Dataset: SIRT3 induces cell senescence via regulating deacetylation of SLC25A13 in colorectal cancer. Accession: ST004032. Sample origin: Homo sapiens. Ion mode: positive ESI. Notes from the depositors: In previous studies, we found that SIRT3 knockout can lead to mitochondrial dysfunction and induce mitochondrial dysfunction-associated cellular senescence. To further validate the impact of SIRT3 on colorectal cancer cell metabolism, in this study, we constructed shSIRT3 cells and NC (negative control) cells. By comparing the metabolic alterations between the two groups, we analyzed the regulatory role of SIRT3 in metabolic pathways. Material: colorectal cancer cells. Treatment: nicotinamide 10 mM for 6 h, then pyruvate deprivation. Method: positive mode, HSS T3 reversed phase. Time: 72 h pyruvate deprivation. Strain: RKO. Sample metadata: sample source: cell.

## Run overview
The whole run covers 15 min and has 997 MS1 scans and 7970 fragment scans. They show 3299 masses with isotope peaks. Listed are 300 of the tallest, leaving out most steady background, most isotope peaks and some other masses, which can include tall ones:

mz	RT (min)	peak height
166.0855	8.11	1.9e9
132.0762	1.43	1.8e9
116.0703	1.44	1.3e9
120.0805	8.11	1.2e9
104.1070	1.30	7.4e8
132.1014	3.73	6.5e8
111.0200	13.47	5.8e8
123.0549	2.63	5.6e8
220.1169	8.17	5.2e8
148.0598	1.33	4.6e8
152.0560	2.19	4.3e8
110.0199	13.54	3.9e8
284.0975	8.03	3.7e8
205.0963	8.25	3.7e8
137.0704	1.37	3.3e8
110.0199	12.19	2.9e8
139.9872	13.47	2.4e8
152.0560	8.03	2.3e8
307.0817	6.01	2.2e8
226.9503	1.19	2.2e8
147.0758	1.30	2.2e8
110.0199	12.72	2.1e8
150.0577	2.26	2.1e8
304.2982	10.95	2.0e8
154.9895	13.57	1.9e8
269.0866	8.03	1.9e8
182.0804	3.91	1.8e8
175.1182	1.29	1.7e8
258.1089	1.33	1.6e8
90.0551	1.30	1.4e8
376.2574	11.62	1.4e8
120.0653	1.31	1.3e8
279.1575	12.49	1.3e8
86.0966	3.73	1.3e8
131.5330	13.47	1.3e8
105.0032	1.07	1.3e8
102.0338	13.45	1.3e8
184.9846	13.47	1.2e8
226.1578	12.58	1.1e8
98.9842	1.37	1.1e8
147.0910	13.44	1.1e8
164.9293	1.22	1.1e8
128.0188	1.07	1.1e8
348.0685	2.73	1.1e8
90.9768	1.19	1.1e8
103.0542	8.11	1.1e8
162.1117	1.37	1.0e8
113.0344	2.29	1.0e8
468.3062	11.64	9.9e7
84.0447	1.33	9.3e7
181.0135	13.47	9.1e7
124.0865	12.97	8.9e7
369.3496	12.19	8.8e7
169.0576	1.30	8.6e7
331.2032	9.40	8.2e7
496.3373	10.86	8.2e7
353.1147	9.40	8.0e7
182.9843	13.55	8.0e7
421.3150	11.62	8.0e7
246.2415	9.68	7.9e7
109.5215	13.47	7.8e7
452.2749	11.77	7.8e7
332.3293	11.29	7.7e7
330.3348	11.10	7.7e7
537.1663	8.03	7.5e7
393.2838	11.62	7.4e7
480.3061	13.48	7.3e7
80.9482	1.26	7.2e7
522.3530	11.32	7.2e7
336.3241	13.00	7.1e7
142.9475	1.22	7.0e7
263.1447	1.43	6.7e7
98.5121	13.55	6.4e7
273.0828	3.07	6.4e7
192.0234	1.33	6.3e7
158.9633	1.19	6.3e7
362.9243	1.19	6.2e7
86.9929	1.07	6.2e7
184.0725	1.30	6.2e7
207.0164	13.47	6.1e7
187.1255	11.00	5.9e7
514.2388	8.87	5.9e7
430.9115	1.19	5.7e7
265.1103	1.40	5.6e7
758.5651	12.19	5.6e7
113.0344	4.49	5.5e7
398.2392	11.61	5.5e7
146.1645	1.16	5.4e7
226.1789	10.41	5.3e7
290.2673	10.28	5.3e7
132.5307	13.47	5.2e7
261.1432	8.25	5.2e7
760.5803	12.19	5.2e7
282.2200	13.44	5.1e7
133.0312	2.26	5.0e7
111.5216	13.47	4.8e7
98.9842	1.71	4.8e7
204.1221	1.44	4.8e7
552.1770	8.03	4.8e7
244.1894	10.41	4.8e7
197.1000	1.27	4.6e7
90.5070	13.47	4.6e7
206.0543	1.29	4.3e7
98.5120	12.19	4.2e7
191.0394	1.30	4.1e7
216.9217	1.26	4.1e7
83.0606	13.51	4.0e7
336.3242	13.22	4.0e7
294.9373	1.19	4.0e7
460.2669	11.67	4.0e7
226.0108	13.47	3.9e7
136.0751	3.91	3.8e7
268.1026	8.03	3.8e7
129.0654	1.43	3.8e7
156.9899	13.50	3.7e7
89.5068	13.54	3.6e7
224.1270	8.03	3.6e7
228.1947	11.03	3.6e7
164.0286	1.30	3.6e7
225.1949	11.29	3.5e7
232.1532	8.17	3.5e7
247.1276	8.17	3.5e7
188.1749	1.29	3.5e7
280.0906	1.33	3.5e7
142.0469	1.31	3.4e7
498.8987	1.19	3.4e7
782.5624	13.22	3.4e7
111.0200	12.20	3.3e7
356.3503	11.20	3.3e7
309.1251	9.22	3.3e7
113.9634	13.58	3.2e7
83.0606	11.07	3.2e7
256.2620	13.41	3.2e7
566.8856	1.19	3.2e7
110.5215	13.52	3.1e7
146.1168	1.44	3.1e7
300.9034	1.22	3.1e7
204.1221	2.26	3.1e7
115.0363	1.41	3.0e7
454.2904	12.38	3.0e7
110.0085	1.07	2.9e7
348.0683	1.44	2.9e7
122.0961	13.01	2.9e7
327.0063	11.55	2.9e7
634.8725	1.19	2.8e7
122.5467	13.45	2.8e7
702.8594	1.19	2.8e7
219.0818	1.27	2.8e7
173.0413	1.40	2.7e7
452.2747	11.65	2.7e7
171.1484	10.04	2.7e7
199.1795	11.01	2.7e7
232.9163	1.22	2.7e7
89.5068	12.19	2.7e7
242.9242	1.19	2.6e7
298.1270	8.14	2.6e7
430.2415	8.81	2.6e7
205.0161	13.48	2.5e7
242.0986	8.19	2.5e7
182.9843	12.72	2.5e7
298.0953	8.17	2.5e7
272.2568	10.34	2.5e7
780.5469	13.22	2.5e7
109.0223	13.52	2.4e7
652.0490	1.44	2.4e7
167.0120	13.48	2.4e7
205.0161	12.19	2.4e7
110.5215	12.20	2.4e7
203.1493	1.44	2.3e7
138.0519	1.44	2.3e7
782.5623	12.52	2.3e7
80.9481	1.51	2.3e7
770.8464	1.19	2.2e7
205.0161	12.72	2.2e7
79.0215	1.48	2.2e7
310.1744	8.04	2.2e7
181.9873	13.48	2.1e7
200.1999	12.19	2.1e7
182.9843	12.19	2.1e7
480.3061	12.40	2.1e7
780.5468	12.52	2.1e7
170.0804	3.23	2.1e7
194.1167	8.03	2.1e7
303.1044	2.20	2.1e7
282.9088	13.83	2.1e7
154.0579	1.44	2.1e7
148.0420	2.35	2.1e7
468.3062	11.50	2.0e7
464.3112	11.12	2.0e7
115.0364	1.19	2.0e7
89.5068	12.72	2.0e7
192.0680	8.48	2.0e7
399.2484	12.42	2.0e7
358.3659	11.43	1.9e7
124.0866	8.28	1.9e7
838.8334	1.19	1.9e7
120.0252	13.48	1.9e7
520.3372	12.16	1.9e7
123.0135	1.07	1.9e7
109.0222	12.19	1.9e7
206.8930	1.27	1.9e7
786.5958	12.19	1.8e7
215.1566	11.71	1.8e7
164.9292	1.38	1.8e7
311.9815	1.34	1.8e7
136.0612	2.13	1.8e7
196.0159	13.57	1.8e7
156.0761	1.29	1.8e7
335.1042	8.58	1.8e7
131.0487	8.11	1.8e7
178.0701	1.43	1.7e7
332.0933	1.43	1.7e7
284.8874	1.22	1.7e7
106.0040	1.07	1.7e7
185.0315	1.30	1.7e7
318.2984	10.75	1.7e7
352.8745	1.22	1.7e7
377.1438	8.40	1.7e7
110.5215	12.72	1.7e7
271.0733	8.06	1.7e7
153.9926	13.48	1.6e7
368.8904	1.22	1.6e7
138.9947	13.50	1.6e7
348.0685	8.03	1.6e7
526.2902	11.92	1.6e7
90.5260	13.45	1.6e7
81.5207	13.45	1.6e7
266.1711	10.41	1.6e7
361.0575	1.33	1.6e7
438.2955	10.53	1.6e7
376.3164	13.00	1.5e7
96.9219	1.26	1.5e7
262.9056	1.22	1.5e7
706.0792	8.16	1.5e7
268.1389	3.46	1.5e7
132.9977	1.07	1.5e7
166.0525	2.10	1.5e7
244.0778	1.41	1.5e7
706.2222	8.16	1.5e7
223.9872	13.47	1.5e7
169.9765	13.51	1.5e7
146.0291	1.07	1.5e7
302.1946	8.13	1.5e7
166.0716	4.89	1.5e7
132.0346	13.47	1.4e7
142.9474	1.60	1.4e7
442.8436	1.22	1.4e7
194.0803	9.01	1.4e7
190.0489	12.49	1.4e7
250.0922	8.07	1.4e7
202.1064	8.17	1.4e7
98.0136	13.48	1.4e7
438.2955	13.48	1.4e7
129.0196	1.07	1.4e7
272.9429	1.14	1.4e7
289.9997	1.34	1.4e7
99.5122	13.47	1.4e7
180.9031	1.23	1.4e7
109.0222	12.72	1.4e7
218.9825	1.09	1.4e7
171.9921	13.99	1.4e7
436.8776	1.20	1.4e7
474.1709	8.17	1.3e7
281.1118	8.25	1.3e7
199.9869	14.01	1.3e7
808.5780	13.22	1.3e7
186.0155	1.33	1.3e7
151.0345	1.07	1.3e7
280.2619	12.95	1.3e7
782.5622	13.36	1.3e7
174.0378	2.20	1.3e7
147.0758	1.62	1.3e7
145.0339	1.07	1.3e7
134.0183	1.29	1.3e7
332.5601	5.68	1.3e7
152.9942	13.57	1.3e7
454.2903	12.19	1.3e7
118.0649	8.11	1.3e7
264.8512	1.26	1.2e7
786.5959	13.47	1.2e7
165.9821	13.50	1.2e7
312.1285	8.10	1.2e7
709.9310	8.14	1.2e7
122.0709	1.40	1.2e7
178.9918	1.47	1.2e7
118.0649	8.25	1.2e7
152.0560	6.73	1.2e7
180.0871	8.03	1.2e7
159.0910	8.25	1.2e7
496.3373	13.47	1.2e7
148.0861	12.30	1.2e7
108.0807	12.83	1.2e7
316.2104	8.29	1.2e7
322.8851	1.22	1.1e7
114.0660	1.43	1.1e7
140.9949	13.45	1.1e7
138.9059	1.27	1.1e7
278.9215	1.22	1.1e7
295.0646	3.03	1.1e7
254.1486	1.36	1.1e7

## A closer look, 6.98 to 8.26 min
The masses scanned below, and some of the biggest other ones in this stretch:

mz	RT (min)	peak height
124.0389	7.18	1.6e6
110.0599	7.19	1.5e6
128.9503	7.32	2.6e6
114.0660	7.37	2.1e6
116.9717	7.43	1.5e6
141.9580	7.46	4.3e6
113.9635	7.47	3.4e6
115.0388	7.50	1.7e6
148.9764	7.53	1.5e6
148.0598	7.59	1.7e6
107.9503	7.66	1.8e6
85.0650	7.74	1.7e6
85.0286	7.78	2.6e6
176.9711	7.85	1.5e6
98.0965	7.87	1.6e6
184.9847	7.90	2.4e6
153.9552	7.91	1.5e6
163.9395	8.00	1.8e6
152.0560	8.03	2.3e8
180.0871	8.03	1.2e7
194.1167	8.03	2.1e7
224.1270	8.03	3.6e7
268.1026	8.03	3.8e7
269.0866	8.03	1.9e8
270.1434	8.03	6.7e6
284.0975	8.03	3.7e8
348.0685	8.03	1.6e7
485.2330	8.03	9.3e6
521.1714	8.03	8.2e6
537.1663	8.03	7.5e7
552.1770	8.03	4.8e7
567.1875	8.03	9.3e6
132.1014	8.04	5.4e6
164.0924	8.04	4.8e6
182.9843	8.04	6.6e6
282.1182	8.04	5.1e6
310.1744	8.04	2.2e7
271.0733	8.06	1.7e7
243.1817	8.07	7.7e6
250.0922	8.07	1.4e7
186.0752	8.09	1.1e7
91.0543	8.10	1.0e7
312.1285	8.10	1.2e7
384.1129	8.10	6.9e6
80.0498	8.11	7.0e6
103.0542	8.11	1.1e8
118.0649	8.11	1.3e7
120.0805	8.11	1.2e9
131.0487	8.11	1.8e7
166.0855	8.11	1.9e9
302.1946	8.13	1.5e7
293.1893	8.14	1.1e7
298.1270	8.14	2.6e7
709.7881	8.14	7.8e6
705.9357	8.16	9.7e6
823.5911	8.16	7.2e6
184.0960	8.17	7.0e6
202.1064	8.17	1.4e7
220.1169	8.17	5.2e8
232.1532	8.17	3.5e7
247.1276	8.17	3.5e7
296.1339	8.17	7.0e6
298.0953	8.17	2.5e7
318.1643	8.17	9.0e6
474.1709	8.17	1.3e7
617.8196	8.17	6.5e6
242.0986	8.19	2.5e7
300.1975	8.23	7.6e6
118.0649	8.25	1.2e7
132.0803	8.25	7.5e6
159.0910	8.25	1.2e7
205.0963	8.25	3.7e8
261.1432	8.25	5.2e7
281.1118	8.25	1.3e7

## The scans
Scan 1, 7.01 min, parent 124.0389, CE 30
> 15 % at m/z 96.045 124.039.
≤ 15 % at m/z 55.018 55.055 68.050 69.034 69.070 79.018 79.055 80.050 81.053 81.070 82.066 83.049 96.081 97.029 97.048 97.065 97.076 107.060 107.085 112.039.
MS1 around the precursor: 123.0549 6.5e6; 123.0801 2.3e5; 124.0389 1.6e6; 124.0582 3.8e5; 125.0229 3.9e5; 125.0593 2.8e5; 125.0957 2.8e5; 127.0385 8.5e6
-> Ion formula probably C6H6NO2+.
Annotated peaks: 55.018 C3H3O+ (C3H3NO lost) | 68.050 C4H6N+ (C2O2 lost) | 69.034 C4H5O+ (C2HNO lost) | 79.018 C5H3O+ (CH3NO lost) | 80.050 C5H6N+ (CO2 lost) | 96.045 C5H6NO+ (CO lost) | 97.029 C5H5O2+ (HCN lost) | 124.039 C6H6NO2+ (precursor)

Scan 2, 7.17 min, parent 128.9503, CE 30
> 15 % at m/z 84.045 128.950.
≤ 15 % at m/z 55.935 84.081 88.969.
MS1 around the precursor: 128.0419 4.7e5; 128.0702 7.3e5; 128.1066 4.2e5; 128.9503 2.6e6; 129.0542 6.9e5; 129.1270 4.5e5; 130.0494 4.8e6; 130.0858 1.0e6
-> No formula scored well. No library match.

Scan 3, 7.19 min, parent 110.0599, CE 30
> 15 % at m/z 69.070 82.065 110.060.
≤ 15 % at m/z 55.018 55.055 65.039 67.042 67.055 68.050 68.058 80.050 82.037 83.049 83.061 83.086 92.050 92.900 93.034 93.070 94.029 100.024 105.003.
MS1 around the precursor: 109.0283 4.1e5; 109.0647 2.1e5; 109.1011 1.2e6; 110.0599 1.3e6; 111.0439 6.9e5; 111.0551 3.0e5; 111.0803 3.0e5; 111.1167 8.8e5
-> Ion C6H8NO+, likely [M+H]+ of C6H7NO; structure open.
Annotated peaks: 55.018 C3H3O+ (C3H5N lost) | 55.055 C4H7+ (C2HNO lost) | 65.039 C5H5+ (CH3NO lost) | 67.055 C5H7+ (HNCO lost) | 68.050 C4H6N+ (C2H2O lost) | 80.050 C5H6N+ (CH2O lost) | 82.065 C5H8N+ (CO lost) | 83.049 C5H7O+ (HCN lost) | 92.050 C6H6N+ (H2O lost) | 93.034 C6H5O+ (NH3 lost) | 94.029 C5H4NO+ (CH4 lost) | 110.060 C6H8NO+ (precursor)

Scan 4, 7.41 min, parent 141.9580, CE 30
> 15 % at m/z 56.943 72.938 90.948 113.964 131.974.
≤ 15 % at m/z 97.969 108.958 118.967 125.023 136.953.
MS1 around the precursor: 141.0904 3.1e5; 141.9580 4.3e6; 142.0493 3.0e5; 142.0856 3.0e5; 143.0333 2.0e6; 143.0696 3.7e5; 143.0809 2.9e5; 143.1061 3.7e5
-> Likely inorganic or metal-containing ion.

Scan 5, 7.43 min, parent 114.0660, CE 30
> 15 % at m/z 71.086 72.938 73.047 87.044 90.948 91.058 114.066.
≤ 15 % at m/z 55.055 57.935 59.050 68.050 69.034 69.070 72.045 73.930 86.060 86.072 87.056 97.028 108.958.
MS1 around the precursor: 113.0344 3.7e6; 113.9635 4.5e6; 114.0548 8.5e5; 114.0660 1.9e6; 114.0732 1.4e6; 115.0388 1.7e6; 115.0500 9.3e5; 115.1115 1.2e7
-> Ion formula probably C4H8N3O+. This spectrum alone may not be enough to confirm it. Much of the strong signal is not assigned to this ion. The spectrum may be mixed.

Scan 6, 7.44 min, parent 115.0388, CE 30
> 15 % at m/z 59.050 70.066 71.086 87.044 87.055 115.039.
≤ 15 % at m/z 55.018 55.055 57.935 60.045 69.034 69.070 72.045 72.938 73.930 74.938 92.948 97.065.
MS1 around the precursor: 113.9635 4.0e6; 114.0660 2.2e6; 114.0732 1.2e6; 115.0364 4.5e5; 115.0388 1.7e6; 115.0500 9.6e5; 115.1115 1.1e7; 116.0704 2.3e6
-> Fragments with one fitting formula: 87.044 C4H7O2+, 69.034 C4H5O+. No formula scored well. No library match. The spectrum may be mixed.

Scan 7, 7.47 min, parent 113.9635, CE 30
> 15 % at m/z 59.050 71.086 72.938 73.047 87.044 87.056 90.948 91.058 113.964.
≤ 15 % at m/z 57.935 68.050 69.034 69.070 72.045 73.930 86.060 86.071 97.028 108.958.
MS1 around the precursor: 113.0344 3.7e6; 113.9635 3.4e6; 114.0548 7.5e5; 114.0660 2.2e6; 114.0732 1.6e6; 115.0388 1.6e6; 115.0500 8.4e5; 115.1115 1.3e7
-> No formula scored well. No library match. The spectrum may be mixed.

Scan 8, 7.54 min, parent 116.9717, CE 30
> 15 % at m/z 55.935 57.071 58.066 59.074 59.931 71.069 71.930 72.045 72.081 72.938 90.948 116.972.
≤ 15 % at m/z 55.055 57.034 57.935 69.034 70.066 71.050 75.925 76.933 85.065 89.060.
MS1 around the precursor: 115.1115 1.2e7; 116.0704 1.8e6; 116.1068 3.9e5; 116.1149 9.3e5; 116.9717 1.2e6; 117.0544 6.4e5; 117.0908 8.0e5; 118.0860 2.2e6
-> No formula scored well. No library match. The spectrum may be mixed.

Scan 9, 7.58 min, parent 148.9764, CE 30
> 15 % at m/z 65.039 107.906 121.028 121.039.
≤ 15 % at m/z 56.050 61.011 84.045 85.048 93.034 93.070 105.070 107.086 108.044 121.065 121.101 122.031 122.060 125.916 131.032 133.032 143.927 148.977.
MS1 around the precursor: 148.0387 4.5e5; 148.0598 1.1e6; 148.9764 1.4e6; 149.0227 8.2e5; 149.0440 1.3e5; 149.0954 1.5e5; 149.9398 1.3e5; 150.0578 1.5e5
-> No formula scored well. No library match. The spectrum may be mixed.

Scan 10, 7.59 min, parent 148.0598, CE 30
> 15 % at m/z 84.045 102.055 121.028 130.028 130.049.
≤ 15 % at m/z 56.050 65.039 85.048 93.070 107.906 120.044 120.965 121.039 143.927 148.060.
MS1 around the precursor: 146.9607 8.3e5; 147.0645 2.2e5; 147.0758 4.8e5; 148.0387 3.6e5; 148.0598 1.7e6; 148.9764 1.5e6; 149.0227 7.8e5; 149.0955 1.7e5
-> [M+H]+ of C5H9NO4, probably glutamic acid, NC(CCC(=O)O)C(=O)O. Class: Carboxylic acids and derivatives.
Ranked candidates for C5H9NO4 [M+H]+: glutamic acid, NC(CCC(=O)O)C(=O)O: 84% | other: 16%
Annotated peaks: 56.050 C3H6N+ (C2H4O4 lost) | 84.045 C4H6NO+ (CH2O2 + H2O lost) | 102.055 C4H8NO2+ (CH2O2 lost) | 130.049 C5H8NO3+ (H2O lost) | 148.060 C5H10NO4+ (precursor)

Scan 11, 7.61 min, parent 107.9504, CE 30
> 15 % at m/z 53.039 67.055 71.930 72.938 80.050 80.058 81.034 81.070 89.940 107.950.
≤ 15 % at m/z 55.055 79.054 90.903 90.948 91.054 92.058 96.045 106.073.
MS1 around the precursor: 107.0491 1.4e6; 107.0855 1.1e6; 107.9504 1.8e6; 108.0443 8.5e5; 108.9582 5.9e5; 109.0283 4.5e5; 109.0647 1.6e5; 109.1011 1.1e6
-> Precursor loses H2O to 89.940, 2 H2O to 71.930. No formula scored well. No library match.

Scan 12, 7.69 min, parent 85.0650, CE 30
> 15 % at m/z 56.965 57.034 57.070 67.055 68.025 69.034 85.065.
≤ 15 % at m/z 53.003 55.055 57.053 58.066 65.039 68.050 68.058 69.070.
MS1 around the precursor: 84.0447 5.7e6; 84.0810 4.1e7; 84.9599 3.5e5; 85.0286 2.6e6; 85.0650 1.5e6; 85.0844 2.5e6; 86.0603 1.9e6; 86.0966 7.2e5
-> Ion formula probably C5H9O+. The spectrum may be mixed.
Ranked candidates for C5H8O [M+H]+: Ethyl vinyl ketone, C=CC(=O)CC: 25% | 2,3-dimethylcyclopropan-1-one, CC1C(=O)C1C: 9% | 4-Penten-2-one, C=CCC(C)=O: 6% | [(1S,3R)-2-bicyclo[1.1.0]butanyl]methanol, OCC1C2CC12: 6% | 5-methyl-2,3-dihydrofuran, CC1=CCCO1: 4% | other: 50%
Annotated peaks: 55.055 C4H7+ (CH2O lost) | 57.034 C3H5O+ (C2H4 lost) | 57.070 C4H9+ (CO lost) | 67.055 C5H7+ (H2O lost) | 69.034 C4H5O+ (CH4 lost) | 85.065 C5H9O+ (precursor)

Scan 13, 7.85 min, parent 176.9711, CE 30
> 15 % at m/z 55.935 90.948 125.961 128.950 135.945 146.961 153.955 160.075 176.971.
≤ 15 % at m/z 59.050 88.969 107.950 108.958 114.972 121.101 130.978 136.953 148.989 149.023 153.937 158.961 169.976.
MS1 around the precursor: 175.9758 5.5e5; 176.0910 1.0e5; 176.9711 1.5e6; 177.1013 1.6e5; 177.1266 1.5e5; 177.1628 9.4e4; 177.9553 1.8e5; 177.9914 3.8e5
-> Likely inorganic or metal-containing ion.

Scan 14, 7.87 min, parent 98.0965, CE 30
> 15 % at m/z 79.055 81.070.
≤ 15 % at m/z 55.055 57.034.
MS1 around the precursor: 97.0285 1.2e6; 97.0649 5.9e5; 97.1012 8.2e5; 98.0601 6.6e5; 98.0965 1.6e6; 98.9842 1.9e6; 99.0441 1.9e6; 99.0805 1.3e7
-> Ion formula probably C6H12N+.
Annotated peaks: 55.055 C4H7+ (C2H5N lost) | 81.070 C6H9+ (NH3 lost)

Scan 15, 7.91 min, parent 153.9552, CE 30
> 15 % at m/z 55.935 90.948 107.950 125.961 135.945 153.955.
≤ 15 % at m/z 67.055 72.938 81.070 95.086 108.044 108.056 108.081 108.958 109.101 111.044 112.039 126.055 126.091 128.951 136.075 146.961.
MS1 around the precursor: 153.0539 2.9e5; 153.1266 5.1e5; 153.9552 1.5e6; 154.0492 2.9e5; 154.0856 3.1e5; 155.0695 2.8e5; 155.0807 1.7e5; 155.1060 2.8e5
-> Reads as iron adduct ion (FeC2H5NO2Na+).

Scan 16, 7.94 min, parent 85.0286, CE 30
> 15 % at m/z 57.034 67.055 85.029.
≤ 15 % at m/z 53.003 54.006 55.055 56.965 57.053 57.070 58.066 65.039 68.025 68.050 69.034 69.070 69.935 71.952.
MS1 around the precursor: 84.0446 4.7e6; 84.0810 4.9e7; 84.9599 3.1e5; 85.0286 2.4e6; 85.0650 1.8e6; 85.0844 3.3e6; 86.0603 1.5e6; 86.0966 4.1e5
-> Precursor loses CO to 57.034. Fragments with one fitting formula: 69.034 C4H5O+. No formula scored well. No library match. The spectrum may be mixed.

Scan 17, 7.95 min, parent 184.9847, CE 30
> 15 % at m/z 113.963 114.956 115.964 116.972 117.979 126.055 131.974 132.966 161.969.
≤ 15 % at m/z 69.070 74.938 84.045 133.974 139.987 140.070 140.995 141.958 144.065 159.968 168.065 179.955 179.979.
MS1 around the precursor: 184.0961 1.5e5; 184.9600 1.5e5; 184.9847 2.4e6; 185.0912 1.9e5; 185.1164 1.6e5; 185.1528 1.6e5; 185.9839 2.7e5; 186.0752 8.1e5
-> Likely inorganic or metal-containing ion.

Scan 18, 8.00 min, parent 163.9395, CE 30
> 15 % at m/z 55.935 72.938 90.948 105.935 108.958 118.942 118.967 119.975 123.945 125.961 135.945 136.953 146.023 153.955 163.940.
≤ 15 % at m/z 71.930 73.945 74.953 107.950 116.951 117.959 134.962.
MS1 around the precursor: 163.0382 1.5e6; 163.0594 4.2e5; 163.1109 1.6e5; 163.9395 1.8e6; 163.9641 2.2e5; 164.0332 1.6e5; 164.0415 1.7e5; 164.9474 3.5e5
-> Likely inorganic or metal-containing ion.

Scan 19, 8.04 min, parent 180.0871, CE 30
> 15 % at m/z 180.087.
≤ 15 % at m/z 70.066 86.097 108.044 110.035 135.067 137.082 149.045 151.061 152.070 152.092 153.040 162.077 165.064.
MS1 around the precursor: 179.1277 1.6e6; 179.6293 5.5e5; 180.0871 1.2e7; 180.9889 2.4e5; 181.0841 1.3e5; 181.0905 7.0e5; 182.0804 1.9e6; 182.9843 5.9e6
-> Composition C7H10N5O+; not identified further. Class: Imidazopyrimidines.
Annotated peaks: 70.066 C4H8N+ | 110.035 C4H4N3O+ (C3H6N2 lost) | 135.067 C6H7N4+ (CH3NO lost) | 137.082 C6H9N4+ (HNCO lost) | 149.045 C6H5N4O+ (CH5N lost) | 151.061 C6H7N4O+ (CH3N lost) | 152.070 C6H8N4O+• | 162.077 C7H8N5+ (H2O lost) | 165.064 C6H7N5O+• | 180.087 C7H10N5O+ (precursor)

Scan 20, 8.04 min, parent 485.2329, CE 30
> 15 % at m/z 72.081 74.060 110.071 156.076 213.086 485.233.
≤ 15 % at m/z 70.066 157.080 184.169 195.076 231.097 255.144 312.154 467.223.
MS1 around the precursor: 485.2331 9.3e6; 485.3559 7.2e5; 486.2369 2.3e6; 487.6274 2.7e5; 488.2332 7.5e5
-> Ion C20H33N6O8+, likely [M+H]+ of C20H32N6O8; structure open.
Annotated peaks: 70.066 C4H8N+ | 72.081 C4H10N+ | 74.060 C3H8NO+ | 110.071 C5H8N3+ | 156.076 C6H10N3O2+ | 184.169 C11H22NO+ | 195.076 C9H11N2O3+ | 213.086 C9H13N2O4+ | 231.097 C9H15N2O5+ | 485.233 C20H33N6O8+ (precursor)

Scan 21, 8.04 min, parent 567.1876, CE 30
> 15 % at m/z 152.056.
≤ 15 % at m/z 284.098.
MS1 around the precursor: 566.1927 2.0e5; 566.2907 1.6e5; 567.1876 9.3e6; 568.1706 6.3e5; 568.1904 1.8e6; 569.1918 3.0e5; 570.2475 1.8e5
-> Composition C20H27N10O10+; not identified further.
Ranked candidates for C10H13N5O5 [2M+H]+: Guanosine, Nc1nc2c(ncn2C2OC(CO)C(O)C2O)c(=O)[nH]1: 26% | Crotonoside, Nc1nc(O)nc2c1ncn2C1OC(CO)C(O)C1O: 5% | 9-pentofuranosyl-9H-purin-6-amine 1-oxide, N=c1c2ncn(C3OC(CO)C(O)C3O)c2ncn1O: 4% | other: 65%
Annotated peaks: 284.098 C9H18NO9+

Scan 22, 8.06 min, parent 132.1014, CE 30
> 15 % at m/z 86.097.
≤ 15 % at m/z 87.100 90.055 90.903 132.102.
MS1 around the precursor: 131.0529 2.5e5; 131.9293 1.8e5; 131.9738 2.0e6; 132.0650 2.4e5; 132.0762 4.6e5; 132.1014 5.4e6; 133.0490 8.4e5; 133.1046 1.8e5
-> Ion C6H14NO2+, likely [M+H]+ of C6H13NO2; structure open. Class: Carboxylic acids and derivatives.
Ranked candidates for C6H13NO2 [M+H]+: 2-(propylamino)propanoic acid, CCCNC(C)C(=O)O: 10% | Leucine, CC(C)CC(N)C(=O)O: 9% | other: 81%
Annotated peaks: 86.097 C5H12N+ (CH2O2 lost) | 90.055 C3H8NO2+ (C3H6 lost) | 132.102 C6H14NO2+ (precursor)

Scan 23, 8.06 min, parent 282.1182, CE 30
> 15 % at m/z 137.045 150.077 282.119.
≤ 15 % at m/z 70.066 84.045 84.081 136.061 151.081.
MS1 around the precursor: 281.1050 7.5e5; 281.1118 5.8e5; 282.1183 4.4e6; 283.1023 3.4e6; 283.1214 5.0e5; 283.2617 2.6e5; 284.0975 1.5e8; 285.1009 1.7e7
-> Composition C11H16N5O4+; not identified further.
Annotated peaks: 70.066 C4H8N+ | 84.045 C4H6NO+ | 137.045 C5H5N4O+ | 150.077 C6H8N5+ | 282.119 C11H16N5O4+ (precursor)

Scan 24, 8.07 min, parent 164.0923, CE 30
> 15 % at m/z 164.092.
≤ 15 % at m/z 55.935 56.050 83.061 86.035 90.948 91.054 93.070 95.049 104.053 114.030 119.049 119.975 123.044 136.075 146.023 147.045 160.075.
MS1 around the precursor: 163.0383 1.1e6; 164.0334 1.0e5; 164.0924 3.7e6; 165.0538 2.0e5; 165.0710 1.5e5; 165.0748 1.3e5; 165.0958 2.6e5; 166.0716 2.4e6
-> Fragments with one fitting formula: 136.075 C8H10NO+, 83.061 C4H7N2+. Often a marker: 136.075 (tyrosine immonium); isomers are possible. No formula scored well. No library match.

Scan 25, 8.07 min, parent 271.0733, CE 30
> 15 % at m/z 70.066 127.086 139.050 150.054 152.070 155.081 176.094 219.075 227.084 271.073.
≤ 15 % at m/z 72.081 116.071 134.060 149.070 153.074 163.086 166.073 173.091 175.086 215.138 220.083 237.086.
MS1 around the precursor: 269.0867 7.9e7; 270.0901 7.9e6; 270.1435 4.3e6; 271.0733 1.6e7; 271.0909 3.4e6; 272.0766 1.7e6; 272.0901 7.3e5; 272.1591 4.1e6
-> Ion formula probably C11H15N2O4S+.
Ranked candidates for C11H14N2O4S [M+H]+: Cc1ncc(CO)c(C2NC(C(=O)O)CS2)c1O: 35% | Cc1ncc(CO)c(C=NC(CS)C(=O)O)c1O (in silico): 5% | other: 60%
Annotated peaks: 70.066 C4H8N+ | 72.081 C4H10N+ | 127.086 C6H11N2O+ | 134.060 C8H8NO+ | 139.050 C6H7N2O2+ | 150.054 C8H8NO2+ | 152.070 C8H10NO2+ | 155.081 C7H11N2O2+ | 163.086 C9H11N2O+ | 175.086 C10H11N2O+ (CH4O3S lost) | 176.094 C10H12N2O+• | 219.075 C11H11N2O3+ | 227.084 C10H15N2O2S+ (CO2 lost) | 237.086 C11H13N2O4+ (H2S lost) | 271.073 C11H15N2O4S+ (precursor)

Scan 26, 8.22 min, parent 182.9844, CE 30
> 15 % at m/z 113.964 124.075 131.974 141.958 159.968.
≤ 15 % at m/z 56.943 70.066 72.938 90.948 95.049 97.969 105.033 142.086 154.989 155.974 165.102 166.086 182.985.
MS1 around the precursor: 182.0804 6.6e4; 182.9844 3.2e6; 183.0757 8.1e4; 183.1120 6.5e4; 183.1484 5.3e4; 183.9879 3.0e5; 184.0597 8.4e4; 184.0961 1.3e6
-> Likely inorganic or metal-containing ion.

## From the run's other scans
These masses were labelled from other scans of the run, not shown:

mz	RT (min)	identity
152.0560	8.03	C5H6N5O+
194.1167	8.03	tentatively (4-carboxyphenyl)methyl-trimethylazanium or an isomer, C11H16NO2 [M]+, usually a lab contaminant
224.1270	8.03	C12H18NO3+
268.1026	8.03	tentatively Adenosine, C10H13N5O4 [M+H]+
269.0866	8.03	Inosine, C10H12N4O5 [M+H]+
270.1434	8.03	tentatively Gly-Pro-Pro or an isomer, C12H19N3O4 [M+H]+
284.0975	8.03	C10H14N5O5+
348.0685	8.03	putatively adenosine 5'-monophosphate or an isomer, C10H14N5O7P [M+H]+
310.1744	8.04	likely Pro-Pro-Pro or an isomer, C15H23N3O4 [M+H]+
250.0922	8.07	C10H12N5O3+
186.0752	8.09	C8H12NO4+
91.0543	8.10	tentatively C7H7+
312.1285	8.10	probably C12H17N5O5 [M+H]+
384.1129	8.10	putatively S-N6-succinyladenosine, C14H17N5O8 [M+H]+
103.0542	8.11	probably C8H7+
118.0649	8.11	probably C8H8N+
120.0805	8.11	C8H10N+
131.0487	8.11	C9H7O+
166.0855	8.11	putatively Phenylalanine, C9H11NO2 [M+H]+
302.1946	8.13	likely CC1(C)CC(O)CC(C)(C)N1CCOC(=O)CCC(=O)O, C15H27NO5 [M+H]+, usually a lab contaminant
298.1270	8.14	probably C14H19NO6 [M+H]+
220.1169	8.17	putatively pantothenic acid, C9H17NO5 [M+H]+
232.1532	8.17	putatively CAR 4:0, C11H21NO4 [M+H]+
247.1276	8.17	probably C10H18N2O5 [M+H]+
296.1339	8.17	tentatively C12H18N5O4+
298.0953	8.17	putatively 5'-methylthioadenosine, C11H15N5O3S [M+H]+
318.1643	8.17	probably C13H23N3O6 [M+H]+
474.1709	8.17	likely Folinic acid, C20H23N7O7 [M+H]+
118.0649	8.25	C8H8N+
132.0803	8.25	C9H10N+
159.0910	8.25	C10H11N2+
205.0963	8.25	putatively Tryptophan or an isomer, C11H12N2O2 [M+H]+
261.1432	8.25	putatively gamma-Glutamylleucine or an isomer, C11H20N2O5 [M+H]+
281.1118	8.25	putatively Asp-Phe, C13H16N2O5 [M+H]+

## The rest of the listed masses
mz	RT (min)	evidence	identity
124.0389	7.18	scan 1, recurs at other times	tentatively C6H6NO2+ (perhaps background, or a peak's tail)
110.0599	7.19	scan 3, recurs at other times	probably C6H7NO [M+H]+ (perhaps background, or a peak's tail)
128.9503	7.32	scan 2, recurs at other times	unlabelled (perhaps background, or a peak's tail)
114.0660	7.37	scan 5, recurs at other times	tentatively C4H8N3O+ (the spectrum may be mixed) (perhaps background, or a peak's tail)
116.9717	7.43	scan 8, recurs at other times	unlabelled (perhaps background, or a peak's tail)
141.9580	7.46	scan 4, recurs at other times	probably an inorganic or metal-containing ion (perhaps background, or a peak's tail)
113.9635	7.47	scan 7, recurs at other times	unlabelled (perhaps background, or a peak's tail)
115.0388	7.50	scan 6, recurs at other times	unlabelled (perhaps background, or a peak's tail)
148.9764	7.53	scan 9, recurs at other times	unlabelled (perhaps background, or a peak's tail)
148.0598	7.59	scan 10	likely glutamic acid, C5H9NO4 [M+H]+
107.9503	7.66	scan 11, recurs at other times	unlabelled (perhaps background, or a peak's tail)
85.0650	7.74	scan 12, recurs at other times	tentatively C5H9O+ (the spectrum may be mixed) (perhaps background, or a peak's tail)
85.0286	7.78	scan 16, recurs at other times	unlabelled (perhaps background, or a peak's tail)
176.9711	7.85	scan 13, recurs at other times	probably an inorganic or metal-containing ion (perhaps background, or a peak's tail)
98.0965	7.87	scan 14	tentatively C6H12N+
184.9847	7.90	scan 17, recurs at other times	probably an inorganic or metal-containing ion (perhaps background, or a peak's tail)
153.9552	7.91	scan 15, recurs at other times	probably an iron adduct ion (perhaps background, or a peak's tail)
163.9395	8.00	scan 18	probably an inorganic or metal-containing ion
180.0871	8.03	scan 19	C7H10N5O+
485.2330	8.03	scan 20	probably C20H32N6O8 [M+H]+
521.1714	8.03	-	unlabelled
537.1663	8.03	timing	probably [2M+H]+ of the molecule that gives 269.0866 (Inosine)
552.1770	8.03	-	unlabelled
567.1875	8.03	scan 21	C20H27N10O10+
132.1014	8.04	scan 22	probably C6H13NO2 [M+H]+
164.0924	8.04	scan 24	unlabelled
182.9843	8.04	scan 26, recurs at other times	probably an inorganic or metal-containing ion (perhaps background, or a peak's tail)
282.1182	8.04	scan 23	C11H16N5O4+
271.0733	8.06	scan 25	tentatively C11H15N2O4S+
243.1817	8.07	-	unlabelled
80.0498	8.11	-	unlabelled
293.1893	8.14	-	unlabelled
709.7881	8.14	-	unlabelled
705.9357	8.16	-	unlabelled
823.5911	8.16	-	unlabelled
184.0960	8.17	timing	probably [M+H-2H2O]+ of the molecule that gives 220.1169 (putatively pantothenic acid)
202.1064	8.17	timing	probably [M+H-H2O]+ of the molecule that gives 220.1169 (putatively pantothenic acid)
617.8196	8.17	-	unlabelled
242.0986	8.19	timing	probably [M+Na]+ of the molecule that gives 220.1169 (putatively pantothenic acid)
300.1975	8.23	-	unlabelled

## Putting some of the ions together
- At 8.03 min, 2 masses probably come from one molecule, Inosine (C10H12N4O5): 269.0866 [M+H]+ and 537.1663 [2M+H]+.
- At 8.17 min, 4 masses probably come from one molecule, putatively pantothenic acid (C9H17NO5): 220.1169 [M+H]+, 242.0986 [M+Na]+, 202.1064 [M+H-H2O]+ and 184.0960 [M+H-2H2O]+.